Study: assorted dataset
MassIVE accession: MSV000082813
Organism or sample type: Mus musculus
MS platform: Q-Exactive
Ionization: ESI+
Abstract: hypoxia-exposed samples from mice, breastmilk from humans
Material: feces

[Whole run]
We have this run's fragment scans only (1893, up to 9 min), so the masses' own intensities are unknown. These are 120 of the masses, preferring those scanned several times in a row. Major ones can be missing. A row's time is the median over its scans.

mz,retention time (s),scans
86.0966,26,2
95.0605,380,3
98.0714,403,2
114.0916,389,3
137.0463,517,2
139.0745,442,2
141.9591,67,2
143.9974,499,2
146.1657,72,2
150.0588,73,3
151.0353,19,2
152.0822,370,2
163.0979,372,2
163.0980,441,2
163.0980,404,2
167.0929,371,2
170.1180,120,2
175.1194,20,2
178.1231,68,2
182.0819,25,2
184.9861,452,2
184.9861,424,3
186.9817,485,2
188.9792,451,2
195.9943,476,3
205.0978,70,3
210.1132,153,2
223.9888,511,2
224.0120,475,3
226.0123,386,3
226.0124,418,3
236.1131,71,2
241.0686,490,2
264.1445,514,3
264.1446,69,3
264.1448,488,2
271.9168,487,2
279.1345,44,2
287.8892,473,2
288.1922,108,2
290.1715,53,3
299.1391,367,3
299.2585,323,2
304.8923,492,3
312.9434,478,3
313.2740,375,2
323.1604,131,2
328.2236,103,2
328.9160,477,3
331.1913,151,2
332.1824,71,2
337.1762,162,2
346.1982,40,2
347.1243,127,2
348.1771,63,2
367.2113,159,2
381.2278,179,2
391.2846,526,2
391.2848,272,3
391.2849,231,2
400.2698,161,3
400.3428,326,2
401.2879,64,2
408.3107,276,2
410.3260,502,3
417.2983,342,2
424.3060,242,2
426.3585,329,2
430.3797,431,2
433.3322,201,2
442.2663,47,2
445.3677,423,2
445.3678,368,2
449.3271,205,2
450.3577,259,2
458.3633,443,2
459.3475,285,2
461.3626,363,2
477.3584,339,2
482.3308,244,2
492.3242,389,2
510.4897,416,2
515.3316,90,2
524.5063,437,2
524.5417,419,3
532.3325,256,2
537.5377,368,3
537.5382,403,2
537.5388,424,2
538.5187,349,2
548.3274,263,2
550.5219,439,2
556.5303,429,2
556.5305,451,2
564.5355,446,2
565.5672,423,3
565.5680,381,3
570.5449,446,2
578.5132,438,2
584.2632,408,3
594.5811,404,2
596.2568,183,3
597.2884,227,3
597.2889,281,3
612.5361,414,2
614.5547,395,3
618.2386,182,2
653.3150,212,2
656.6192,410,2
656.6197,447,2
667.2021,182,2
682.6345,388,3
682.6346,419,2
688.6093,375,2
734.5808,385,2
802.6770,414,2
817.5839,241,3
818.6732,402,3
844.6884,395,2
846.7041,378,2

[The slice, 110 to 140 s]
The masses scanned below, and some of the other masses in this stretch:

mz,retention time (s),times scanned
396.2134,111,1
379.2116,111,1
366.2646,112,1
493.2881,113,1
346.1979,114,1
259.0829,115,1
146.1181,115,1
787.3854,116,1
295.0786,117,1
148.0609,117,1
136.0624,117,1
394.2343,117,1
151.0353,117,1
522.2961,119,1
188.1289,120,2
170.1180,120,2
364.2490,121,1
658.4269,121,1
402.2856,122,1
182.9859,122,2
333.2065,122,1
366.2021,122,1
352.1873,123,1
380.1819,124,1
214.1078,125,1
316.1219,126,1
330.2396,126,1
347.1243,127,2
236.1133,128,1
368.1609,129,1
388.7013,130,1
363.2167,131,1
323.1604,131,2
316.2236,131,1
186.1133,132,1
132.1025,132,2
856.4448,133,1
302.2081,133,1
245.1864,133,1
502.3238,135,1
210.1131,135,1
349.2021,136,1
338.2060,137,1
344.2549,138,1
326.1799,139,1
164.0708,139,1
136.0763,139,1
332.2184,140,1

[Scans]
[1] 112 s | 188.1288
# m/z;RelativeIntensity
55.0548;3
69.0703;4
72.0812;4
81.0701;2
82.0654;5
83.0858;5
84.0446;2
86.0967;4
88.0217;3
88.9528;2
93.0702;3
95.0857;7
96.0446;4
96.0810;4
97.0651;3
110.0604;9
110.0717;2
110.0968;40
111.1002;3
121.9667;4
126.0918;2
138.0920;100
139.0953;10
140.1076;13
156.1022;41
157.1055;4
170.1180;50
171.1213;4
C9H18NO3+; most likely C9H17NO3 as [M+H]+. No structure assigned.
Peak formulas, by exact mass:
- 69.0703 C5H9+
- 82.0654 C5H8N+
- 83.0858 C6H11+
- 86.0967 C5H12N+
- 95.0857 C7H11+
- 96.0446 C5H6NO+
- 96.0810 C6H10N+
- 110.0604 C6H8NO+
- 110.0968 C7H12N+
- 138.0920 C8H12NO+
- 140.1076 C8H14NO+
- 156.1022 C8H14NO2+
- 170.1180 C9H16NO2+

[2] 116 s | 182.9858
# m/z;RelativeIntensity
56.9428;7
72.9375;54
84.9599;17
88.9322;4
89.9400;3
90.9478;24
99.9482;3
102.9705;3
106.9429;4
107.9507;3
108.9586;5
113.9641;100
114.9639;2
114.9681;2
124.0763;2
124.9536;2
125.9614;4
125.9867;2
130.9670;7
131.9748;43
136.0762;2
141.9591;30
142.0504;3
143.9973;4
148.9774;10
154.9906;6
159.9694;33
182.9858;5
Reads as inorganic or metal-containing ion.

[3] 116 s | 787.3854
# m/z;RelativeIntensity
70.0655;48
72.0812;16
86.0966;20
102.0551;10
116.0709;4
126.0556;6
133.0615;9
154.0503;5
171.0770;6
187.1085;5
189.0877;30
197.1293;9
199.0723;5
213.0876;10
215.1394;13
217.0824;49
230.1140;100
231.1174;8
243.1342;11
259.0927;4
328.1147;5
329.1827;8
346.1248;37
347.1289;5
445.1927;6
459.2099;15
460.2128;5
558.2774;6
C33H55N8O14+; most likely C33H54N8O14 as [M+H]+. No structure assigned.
Peak formulas, by exact mass:
- 70.0655 C4H8N+
- 72.0812 C4H10N+
- 86.0966 C5H12N+
- 102.0551 C4H8NO2+
- 116.0709 C5H10NO2+
- 126.0556 C6H8NO2+
- 133.0615 C4H9N2O3+
- 154.0503 C7H8NO3+
- 171.0770 C7H11N2O3+
- 187.1085 C8H15N2O3+
- 189.0877 C7H13N2O4+
- 197.1293 C10H17N2O2+
- 213.0876 C9H13N2O4+
- 215.1394 C10H19N2O3+
- 217.0824 C8H13N2O5+
- 230.1140 C9H16N3O4+
- 243.1342 C11H19N2O4+
- 259.0927 C10H15N2O6+
- 328.1147 C13H18N3O7+
Structure candidates for C33H54N8O14 [M+H]+, most likely first:
- CCC(C)C(NC(=O)C(CCC(=O)O)NC(=O)C(CCC(=O)O)NC(=O)C(N)CO)C(=O)NC(C(=O)N1CCCC1C(=O)NC(CC(N)=O)C(=O)O)C(C)C (in silico): 0.11
- not listed: 0.89

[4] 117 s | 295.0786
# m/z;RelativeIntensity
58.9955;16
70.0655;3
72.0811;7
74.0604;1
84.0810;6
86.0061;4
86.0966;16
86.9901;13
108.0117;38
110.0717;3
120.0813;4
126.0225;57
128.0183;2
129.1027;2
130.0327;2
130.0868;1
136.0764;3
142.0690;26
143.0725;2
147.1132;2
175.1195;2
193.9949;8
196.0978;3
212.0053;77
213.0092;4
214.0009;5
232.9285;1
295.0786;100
C10H19N2O4S2+; most likely C10H18N2O4S2 as [M+H]+. No structure assigned.
Peak formulas, by exact mass:
- 58.9955 C2H3S+
- 72.0811 C4H10N+
- 84.0810 C5H10N+
- 86.0061 C3H4NS+
- 86.0966 C5H12N+
- 86.9901 C3H3OS+
- 108.0117 C2H6NO2S+
- 120.0813 C8H10N+
- 126.0225 C2H8NO3S+
- 136.0764 C8H10NO+
- 142.0690 C7H12NS+
- 193.9949 C5H8NO3S2+
- 212.0053 C5H10NO4S2+
- 295.0786 C10H19N2O4S2+ precursor
Structure candidates for C10H18N2O4S2 [M+H]+, most likely first:
- CCC(C)C1=NC(C(=O)NCCS(=O)(=O)O)CS1: 0.48
- not listed: 0.52

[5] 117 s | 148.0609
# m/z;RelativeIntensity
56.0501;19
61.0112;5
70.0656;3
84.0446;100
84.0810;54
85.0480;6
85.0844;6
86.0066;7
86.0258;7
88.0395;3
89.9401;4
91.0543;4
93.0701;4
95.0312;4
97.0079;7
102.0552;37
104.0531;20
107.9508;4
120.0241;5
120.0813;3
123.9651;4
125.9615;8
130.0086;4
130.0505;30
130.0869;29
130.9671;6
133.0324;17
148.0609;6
C5H9NO4, seen as [M+H]+; assigned to glutamic acid, NC(CCC(=O)O)C(=O)O.
Peak formulas, by exact mass:
- 56.0501 C3H6N+
- 84.0446 C4H6NO+
- 102.0552 C4H8NO2+
- 130.0505 C5H8NO3+
- 148.0609 C5H10NO4+ precursor
Structure candidates for C5H9NO4 [M+H]+, most likely first:
- glutamic acid, NC(CCC(=O)O)C(=O)O: 0.96
- not listed: 0.04

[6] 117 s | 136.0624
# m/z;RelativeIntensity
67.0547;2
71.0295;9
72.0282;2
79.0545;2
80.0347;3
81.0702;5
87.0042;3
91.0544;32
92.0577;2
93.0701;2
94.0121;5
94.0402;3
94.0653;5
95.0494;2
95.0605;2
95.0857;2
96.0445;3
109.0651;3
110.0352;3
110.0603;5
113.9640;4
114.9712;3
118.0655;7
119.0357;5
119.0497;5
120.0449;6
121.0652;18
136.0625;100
Tentative composition C5H6N5+. A better scan would help confirm this.

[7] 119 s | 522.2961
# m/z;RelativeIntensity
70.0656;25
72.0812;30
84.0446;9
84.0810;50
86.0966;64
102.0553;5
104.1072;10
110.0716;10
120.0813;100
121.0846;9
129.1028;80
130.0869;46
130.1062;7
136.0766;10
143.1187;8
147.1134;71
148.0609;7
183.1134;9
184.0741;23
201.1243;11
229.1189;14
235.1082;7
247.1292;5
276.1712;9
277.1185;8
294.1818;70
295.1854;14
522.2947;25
C25H40N5O7+; most likely C25H39N5O7 as [M+H]+. No structure assigned.
Peak formulas, by exact mass:
- 70.0656 C4H8N+
- 72.0812 C4H10N+
- 84.0446 C4H6NO+
- 84.0810 C5H10N+
- 86.0966 C5H12N+
- 102.0553 C4H8NO2+
- 104.1072 C5H14NO+
- 110.0716 C5H8N3+
- 120.0813 C8H10N+
- 129.1028 C6H13N2O+
- 130.0869 C6H12NO2+
- 136.0766 C8H10NO+
- 143.1187 C7H15N2O+
- 147.1134 C6H15N2O2+
- 148.0609 C5H10NO4+
- 183.1134 C9H15N2O2+
- 201.1243 C9H17N2O3+
- 229.1189 C10H17N2O4+
- 235.1082 C12H15N2O3+
- 247.1292 C10H19N2O5+
- 276.1712 C15H22N3O2+
- 277.1185 C14H17N2O4+
- 294.1818 C15H24N3O3+
- 522.2947 C25H40N5O7+ precursor

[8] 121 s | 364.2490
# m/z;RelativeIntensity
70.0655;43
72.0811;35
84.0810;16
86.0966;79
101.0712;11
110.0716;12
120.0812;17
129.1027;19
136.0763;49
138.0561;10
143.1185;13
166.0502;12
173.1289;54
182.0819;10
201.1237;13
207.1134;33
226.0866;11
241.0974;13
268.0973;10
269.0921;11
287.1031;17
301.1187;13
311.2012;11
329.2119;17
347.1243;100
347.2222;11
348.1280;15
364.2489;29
Tentative composition C21H34NO4+.

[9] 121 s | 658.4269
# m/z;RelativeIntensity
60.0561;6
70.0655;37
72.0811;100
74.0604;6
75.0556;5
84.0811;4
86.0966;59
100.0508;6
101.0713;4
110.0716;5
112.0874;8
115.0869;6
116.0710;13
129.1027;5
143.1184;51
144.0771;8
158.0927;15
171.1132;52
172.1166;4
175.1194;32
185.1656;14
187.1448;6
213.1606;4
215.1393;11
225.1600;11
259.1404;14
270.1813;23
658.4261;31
Ion formula C29H56N9O8+; adduct and structure open.
Peak formulas, by exact mass:
- 70.0655 C4H8N+
- 72.0811 C4H10N+
- 74.0604 C3H8NO+
- 75.0556 C2H7N2O+
- 84.0811 C5H10N+
- 86.0966 C5H12N+
- 100.0508 C3H6N3O+
- 101.0713 C4H9N2O+
- 110.0716 C5H8N3+
- 112.0874 C5H10N3+
- 115.0869 C5H11N2O+
- 116.0710 C5H10NO2+
- 129.1027 C6H13N2O+
- 143.1184 C7H15N2O+
- 144.0771 C5H10N3O2+
- 158.0927 C6H12N3O2+
- 171.1132 C8H15N2O2+
- 175.1194 C6H15N4O2+
- 185.1656 C10H21N2O+
- 187.1448 C9H19N2O2+
- 213.1606 C11H21N2O2+
- 215.1393 C10H19N2O3+
- 225.1600 C12H21N2O2+
- 259.1404 C10H19N4O4+
- 270.1813 C13H24N3O3+
- 658.4261 C29H56N9O8+ precursor

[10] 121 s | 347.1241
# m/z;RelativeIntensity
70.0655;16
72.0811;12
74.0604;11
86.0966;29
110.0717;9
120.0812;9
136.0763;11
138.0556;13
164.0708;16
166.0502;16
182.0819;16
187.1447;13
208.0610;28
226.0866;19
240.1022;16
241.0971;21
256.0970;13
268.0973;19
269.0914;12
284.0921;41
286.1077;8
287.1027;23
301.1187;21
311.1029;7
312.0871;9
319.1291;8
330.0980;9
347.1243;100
Tentative composition C17H19N2O6+.
Peak formulas, by exact mass:
- 70.0655 C4H8N+
- 72.0811 C4H10N+
- 74.0604 C3H8NO+
- 86.0966 C5H12N+
- 120.0812 C8H10N+
- 136.0763 C8H10NO+
- 138.0556 C7H8NO2+
- 164.0708 C9H10NO2+
- 166.0502 C8H8NO3+
- 182.0819 C9H12NO3+
- 208.0610 C10H10NO4+
- 226.0866 C14H12NO2+
- 240.1022 C15H14NO2+
- 241.0971 C14H13N2O2+
- 256.0970 C15H14NO3+
- 268.0973 C16H14NO3+
- 284.0921 C16H14NO4+
- 286.1077 C16H16NO4+
- 287.1027 C15H15N2O4+
- 301.1187 C16H17N2O4+
- 311.1029 C17H15N2O4+
- 312.0871 C17H14NO5+
- 319.1291 C16H19N2O5+
- 330.0980 C17H16NO6+
- 347.1243 C17H19N2O6+ precursor

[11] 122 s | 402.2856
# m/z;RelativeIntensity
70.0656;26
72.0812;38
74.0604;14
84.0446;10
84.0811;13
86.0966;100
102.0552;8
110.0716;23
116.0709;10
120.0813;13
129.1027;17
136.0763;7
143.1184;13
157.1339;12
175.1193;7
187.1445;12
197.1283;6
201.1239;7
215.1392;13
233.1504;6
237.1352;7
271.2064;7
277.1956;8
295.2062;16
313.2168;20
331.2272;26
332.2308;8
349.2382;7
Fragments with one fitting formula: 157.1339 C8H17N2O+, 143.1184 C7H15N2O+, 136.0763 C8H10NO+, 129.1027 C6H13N2O+, 120.0813 C8H10N+, 116.0709 C5H10NO2+, 110.0716 C5H8N3+, 102.0552 C4H8NO2+, 86.0966 C5H12N+, 84.0811 C5H10N+, 84.0446 C4H6NO+, 74.0604 C3H8NO+, 72.0812 C4H10N+, 70.0656 C4H8N+. Commonly read as 110.0716 (histidine immonium), 86.0966 (leucine or isoleucine immonium), 70.0656 (proline immonium), though other structures fit. Formula candidates: C22H36N5O2+, score 0.38.

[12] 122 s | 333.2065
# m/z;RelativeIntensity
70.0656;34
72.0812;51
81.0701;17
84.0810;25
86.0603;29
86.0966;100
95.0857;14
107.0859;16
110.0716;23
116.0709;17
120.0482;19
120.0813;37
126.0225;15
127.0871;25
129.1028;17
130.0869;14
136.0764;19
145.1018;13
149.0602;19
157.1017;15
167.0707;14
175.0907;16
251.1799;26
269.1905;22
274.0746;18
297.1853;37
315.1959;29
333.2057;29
Mass differences fit H2O to 315.1959, 2 H2O to 297.1853, CH2O2 + H2O to 269.1905. Fragments with one fitting formula: 157.1017 C12H13+, 145.1018 C11H13+, 130.0869 C6H12NO2+, 129.1028 C6H13N2O+, 127.0871 C6H11N2O+, 120.0813 C8H10N+, 116.0709 C5H10NO2+, 110.0716 C5H8N3+, 107.0859 C8H11+, 95.0857 C7H11+, 86.0966 C5H12N+, 86.0603 C4H8NO+, 84.0810 C5H10N+, 81.0701 C6H9+, 72.0812 C4H10N+, 70.0656 C4H8N+. Commonly read as 120.0813 (phenylalanine immonium), 110.0716 (histidine immonium), 86.0966 (leucine or isoleucine immonium), though other structures fit.

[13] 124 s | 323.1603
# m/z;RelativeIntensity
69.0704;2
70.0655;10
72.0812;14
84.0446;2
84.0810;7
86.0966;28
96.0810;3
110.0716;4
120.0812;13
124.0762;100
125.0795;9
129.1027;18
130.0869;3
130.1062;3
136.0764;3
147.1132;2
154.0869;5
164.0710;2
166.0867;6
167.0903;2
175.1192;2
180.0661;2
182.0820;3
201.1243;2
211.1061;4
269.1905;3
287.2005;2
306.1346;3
Tentative composition C16H23N2O5+.
Peak formulas, by exact mass:
- 70.0655 C4H8N+
- 72.0812 C4H10N+
- 84.0810 C5H10N+
- 86.0966 C5H12N+
- 120.0812 C8H10N+
- 124.0762 C7H10NO+
- 129.1027 C6H13N2O+
- 154.0869 C8H12NO2+
- 166.0867 C9H12NO2+

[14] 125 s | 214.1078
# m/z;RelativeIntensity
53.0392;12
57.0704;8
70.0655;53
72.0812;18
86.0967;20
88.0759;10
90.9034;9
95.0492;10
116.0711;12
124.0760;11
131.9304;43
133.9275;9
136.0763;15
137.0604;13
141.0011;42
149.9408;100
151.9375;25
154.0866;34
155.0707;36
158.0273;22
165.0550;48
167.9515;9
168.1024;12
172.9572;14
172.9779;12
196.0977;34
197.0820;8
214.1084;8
Ion formula C10H16NO4+; adduct and structure open.
Peak formulas, by exact mass:
- 53.0392 C4H5+
- 57.0704 C4H9+
- 70.0655 C4H8N+
- 72.0812 C4H10N+
- 86.0967 C5H12N+
- 88.0759 C4H10NO+
- 95.0492 C6H7O+
- 116.0711 C5H10NO2+
- 124.0760 C7H10NO+
- 136.0763 C8H10NO+
- 137.0604 C8H9O2+
- 154.0866 C8H12NO2+
- 155.0707 C8H11O3+
- 165.0550 C9H9O3+
- 168.1024 C9H14NO2+
- 196.0977 C10H14NO3+
- 197.0820 C10H13O4+
- 214.1084 C10H16NO4+ precursor

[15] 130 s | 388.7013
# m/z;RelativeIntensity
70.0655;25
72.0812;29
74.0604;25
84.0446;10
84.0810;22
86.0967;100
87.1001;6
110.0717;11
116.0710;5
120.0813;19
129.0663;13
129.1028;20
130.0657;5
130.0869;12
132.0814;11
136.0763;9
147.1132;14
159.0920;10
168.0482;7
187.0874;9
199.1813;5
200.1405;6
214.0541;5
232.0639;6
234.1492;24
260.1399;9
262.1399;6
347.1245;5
Fragments with one fitting formula: 159.0920 C10H11N2+, 147.1132 C6H15N2O2+, 136.0763 C8H10NO+, 132.0814 C9H10N+, 130.0869 C6H12NO2+, 130.0657 C9H8N+, 129.1028 C6H13N2O+, 129.0663 C5H9N2O2+, 120.0813 C8H10N+, 116.0710 C5H10NO2+, 110.0717 C5H8N3+, 86.0967 C5H12N+, 84.0810 C5H10N+, 84.0446 C4H6NO+, 74.0604 C3H8NO+, 72.0812 C4H10N+, 70.0655 C4H8N+. Commonly read as 120.0813 (phenylalanine immonium), 86.0967 (leucine or isoleucine immonium), 84.0810 (lysine or pipecolate immonium), though other structures fit.

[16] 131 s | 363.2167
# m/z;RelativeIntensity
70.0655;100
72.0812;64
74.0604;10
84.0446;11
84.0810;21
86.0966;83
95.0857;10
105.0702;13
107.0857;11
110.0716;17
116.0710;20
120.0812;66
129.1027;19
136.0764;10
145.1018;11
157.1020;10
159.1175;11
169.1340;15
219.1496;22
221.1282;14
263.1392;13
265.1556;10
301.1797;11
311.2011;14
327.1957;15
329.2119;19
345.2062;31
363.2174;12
Mass differences fit H2O to 345.2062, 2 H2O to 327.1957. Fragments with one fitting formula: 169.1340 C9H17N2O+, 159.1175 C12H15+, 157.1020 C12H13+, 145.1018 C11H13+, 136.0764 C8H10NO+, 129.1027 C6H13N2O+, 120.0812 C8H10N+, 116.0710 C5H10NO2+, 110.0716 C5H8N3+, 107.0857 C8H11+, 105.0702 C8H9+, 95.0857 C7H11+, 86.0966 C5H12N+, 84.0810 C5H10N+, 84.0446 C4H6NO+, 74.0604 C3H8NO+, 72.0812 C4H10N+, 70.0655 C4H8N+. Commonly read as 120.0812 (phenylalanine immonium), 110.0716 (histidine immonium), 86.0966 (leucine or isoleucine immonium), though other structures fit.

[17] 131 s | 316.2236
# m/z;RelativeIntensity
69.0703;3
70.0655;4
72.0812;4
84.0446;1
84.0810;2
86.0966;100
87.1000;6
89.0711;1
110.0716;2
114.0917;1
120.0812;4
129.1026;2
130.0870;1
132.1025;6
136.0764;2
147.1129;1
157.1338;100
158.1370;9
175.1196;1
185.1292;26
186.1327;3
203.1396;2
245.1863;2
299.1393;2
C15H30N3O4+; most likely C15H29N3O4 as [M+H]+. No structure assigned.
Peak formulas, by exact mass:
- 70.0655 C4H8N+
- 86.0966 C5H12N+
- 132.1025 C6H14NO2+
- 157.1338 C8H17N2O+
- 185.1292 C9H17N2O2+
Structure candidates for C15H29N3O4 [M+H]+, most likely first:
- Ala-Ile-Ile, CCC(C)C(NC(=O)C(NC(=O)C(C)N)C(C)CC)C(=O)O: 0.08
- Ala-Ile-Leu, CCC(C)C(NC(=O)C(C)N)C(=O)NC(CC(C)C)C(=O)O: 0.06
- Ala-Leu-Ile, CCC(C)C(NC(=O)C(CC(C)C)NC(=O)C(C)N)C(=O)O: 0.05
- Ala-Leu-Leu, CC(C)CC(NC(=O)C(CC(C)C)NC(=O)C(C)N)C(=O)O: 0.03
- not listed: 0.78

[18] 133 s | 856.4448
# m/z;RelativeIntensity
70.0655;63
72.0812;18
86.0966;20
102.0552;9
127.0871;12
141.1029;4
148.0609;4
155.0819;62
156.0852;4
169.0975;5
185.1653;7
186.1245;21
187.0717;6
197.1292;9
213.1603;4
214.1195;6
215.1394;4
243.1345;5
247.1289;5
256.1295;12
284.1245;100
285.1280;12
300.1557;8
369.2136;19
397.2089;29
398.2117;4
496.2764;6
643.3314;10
C37H62N9O14+; most likely C37H61N9O14 as [M+H]+. No structure assigned. Likely class: Carboxylic acids and derivatives.
Peak formulas, by exact mass:
- 70.0655 C4H8N+
- 72.0812 C4H10N+
- 86.0966 C5H12N+
- 102.0552 C4H8NO2+
- 127.0871 C6H11N2O+
- 141.1029 C7H13N2O+
- 155.0819 C7H11N2O2+
- 169.0975 C8H13N2O2+
- 185.1653 C10H21N2O+
- 186.1245 C8H16N3O2+
- 187.0717 C7H11N2O4+
- 197.1292 C10H17N2O2+
- 214.1195 C9H16N3O3+
- 215.1394 C10H19N2O3+
- 243.1345 C11H19N2O4+
- 247.1289 C10H19N2O5+
- 256.1295 C11H18N3O4+
- 284.1245 C12H18N3O5+
- 300.1557 C13H22N3O5+
- 643.3314 C28H47N6O11+

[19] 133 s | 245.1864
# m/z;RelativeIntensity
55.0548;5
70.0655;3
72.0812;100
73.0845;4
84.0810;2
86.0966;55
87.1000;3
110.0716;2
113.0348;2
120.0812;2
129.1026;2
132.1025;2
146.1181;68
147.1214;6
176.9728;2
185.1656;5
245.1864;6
C12H25N2O3+; most likely C12H24N2O3 as [M+H]+. No structure assigned. Likely class: Carboxylic acids and derivatives.
Peak formulas, by exact mass:
- 55.0548 C4H7+
- 72.0812 C4H10N+
- 86.0966 C5H12N+
- 146.1181 C7H16NO2+
- 185.1656 C10H21N2O+
- 245.1864 C12H25N2O3+ precursor

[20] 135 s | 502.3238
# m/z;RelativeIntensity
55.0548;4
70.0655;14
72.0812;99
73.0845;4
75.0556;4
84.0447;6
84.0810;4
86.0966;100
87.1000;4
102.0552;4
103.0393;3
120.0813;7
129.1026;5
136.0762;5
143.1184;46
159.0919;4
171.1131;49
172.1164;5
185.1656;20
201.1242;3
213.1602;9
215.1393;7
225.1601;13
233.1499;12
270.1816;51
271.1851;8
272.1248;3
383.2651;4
C23H44N5O7+; most likely C23H43N5O7 as [M+H]+. No structure assigned.
Peak formulas, by exact mass:
- 70.0655 C4H8N+
- 72.0812 C4H10N+
- 84.0447 C4H6NO+
- 86.0966 C5H12N+
- 102.0552 C4H8NO2+
- 120.0813 C8H10N+
- 129.1026 C6H13N2O+
- 136.0762 C8H10NO+
- 143.1184 C7H15N2O+
- 171.1131 C8H15N2O2+
- 185.1656 C10H21N2O+
- 213.1602 C11H21N2O2+
- 215.1393 C10H19N2O3+
- 225.1601 C12H21N2O2+
- 233.1499 C10H21N2O4+
- 270.1816 C13H24N3O3+

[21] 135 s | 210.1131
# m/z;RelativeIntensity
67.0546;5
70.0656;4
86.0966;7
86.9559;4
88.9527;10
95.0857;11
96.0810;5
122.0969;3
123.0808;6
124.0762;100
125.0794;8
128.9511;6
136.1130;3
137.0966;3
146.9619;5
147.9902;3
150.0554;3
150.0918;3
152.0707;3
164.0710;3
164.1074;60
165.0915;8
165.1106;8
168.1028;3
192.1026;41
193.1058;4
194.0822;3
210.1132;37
C11H16NO3+; most likely C11H15NO3 as [M+H]+. No structure assigned.
Peak formulas, by exact mass:
- 67.0546 C5H7+
- 86.0966 C5H12N+
- 95.0857 C7H11+
- 96.0810 C6H10N+
- 123.0808 C8H11O+
- 124.0762 C7H10NO+
- 164.1074 C10H14NO+
- 165.0915 C10H13O2+
- 192.1026 C11H14NO2+
- 210.1132 C11H16NO3+ precursor

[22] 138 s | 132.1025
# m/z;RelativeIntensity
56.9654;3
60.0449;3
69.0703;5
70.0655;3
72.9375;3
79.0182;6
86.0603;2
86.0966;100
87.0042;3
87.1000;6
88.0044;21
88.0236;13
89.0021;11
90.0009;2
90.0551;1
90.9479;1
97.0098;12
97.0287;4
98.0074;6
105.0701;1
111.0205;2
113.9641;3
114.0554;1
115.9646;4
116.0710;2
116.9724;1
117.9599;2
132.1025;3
C6H14NO2+; most likely C6H13NO2 as [M+H]+. No structure assigned.
Peak formulas, by exact mass:
- 69.0703 C5H9+
- 86.0966 C5H12N+
- 132.1025 C6H14NO2+ precursor
Structure candidates for C6H13NO2 [M+H]+, most likely first:
- Leucine, CC(C)CC(N)C(=O)O: 0.13
- Isoleucine, CCC(C)C(N)C(=O)O: 0.06
- Norleucine, CCCCC(N)C(=O)O: 0.04
- not listed: 0.77

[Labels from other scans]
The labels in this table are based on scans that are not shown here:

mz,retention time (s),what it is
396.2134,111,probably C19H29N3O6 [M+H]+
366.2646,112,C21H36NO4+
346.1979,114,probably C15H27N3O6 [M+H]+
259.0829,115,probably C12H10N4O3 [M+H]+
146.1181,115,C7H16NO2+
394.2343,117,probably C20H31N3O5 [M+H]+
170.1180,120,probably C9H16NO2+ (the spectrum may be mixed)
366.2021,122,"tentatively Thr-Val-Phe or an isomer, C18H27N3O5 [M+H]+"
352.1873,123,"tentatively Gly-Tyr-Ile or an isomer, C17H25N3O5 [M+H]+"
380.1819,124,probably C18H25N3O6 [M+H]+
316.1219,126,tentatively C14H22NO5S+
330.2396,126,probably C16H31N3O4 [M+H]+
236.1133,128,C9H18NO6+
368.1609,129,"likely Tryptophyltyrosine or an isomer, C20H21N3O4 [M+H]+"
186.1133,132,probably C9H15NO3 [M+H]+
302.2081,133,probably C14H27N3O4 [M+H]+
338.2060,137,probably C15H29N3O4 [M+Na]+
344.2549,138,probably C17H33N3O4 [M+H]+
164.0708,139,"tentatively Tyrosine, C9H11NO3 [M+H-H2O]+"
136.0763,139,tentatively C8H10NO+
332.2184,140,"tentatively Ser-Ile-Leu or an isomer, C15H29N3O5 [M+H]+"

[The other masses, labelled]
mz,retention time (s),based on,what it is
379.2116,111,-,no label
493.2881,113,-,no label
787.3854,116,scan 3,probably C33H54N8O14 [M+H]+
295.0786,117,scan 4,probably C10H18N2O4S2 [M+H]+
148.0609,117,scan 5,"glutamic acid, C5H9NO4 [M+H]+"
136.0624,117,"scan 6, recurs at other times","tentatively C5H6N5+ (perhaps background, or a peak's tail)"
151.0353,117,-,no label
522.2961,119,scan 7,probably C25H39N5O7 [M+H]+
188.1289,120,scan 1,probably C9H17NO3 [M+H]+
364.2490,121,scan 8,tentatively C21H34NO4+
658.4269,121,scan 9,C29H56N9O8+
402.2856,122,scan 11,no label
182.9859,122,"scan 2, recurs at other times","probably an inorganic or metal-containing ion (perhaps background, or a peak's tail)"
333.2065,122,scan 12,no label
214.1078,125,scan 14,C10H16NO4+
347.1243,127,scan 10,tentatively C17H19N2O6+
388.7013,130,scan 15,no label
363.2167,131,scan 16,no label
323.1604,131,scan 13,tentatively C16H23N2O5+
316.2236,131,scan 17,probably C15H29N3O4 [M+H]+
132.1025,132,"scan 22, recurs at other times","probably C6H13NO2 [M+H]+ (perhaps background, or a peak's tail)"
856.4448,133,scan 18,probably C37H61N9O14 [M+H]+
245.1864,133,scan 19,probably C12H24N2O3 [M+H]+
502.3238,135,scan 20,probably C23H43N5O7 [M+H]+
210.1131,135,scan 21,probably C11H15NO3 [M+H]+
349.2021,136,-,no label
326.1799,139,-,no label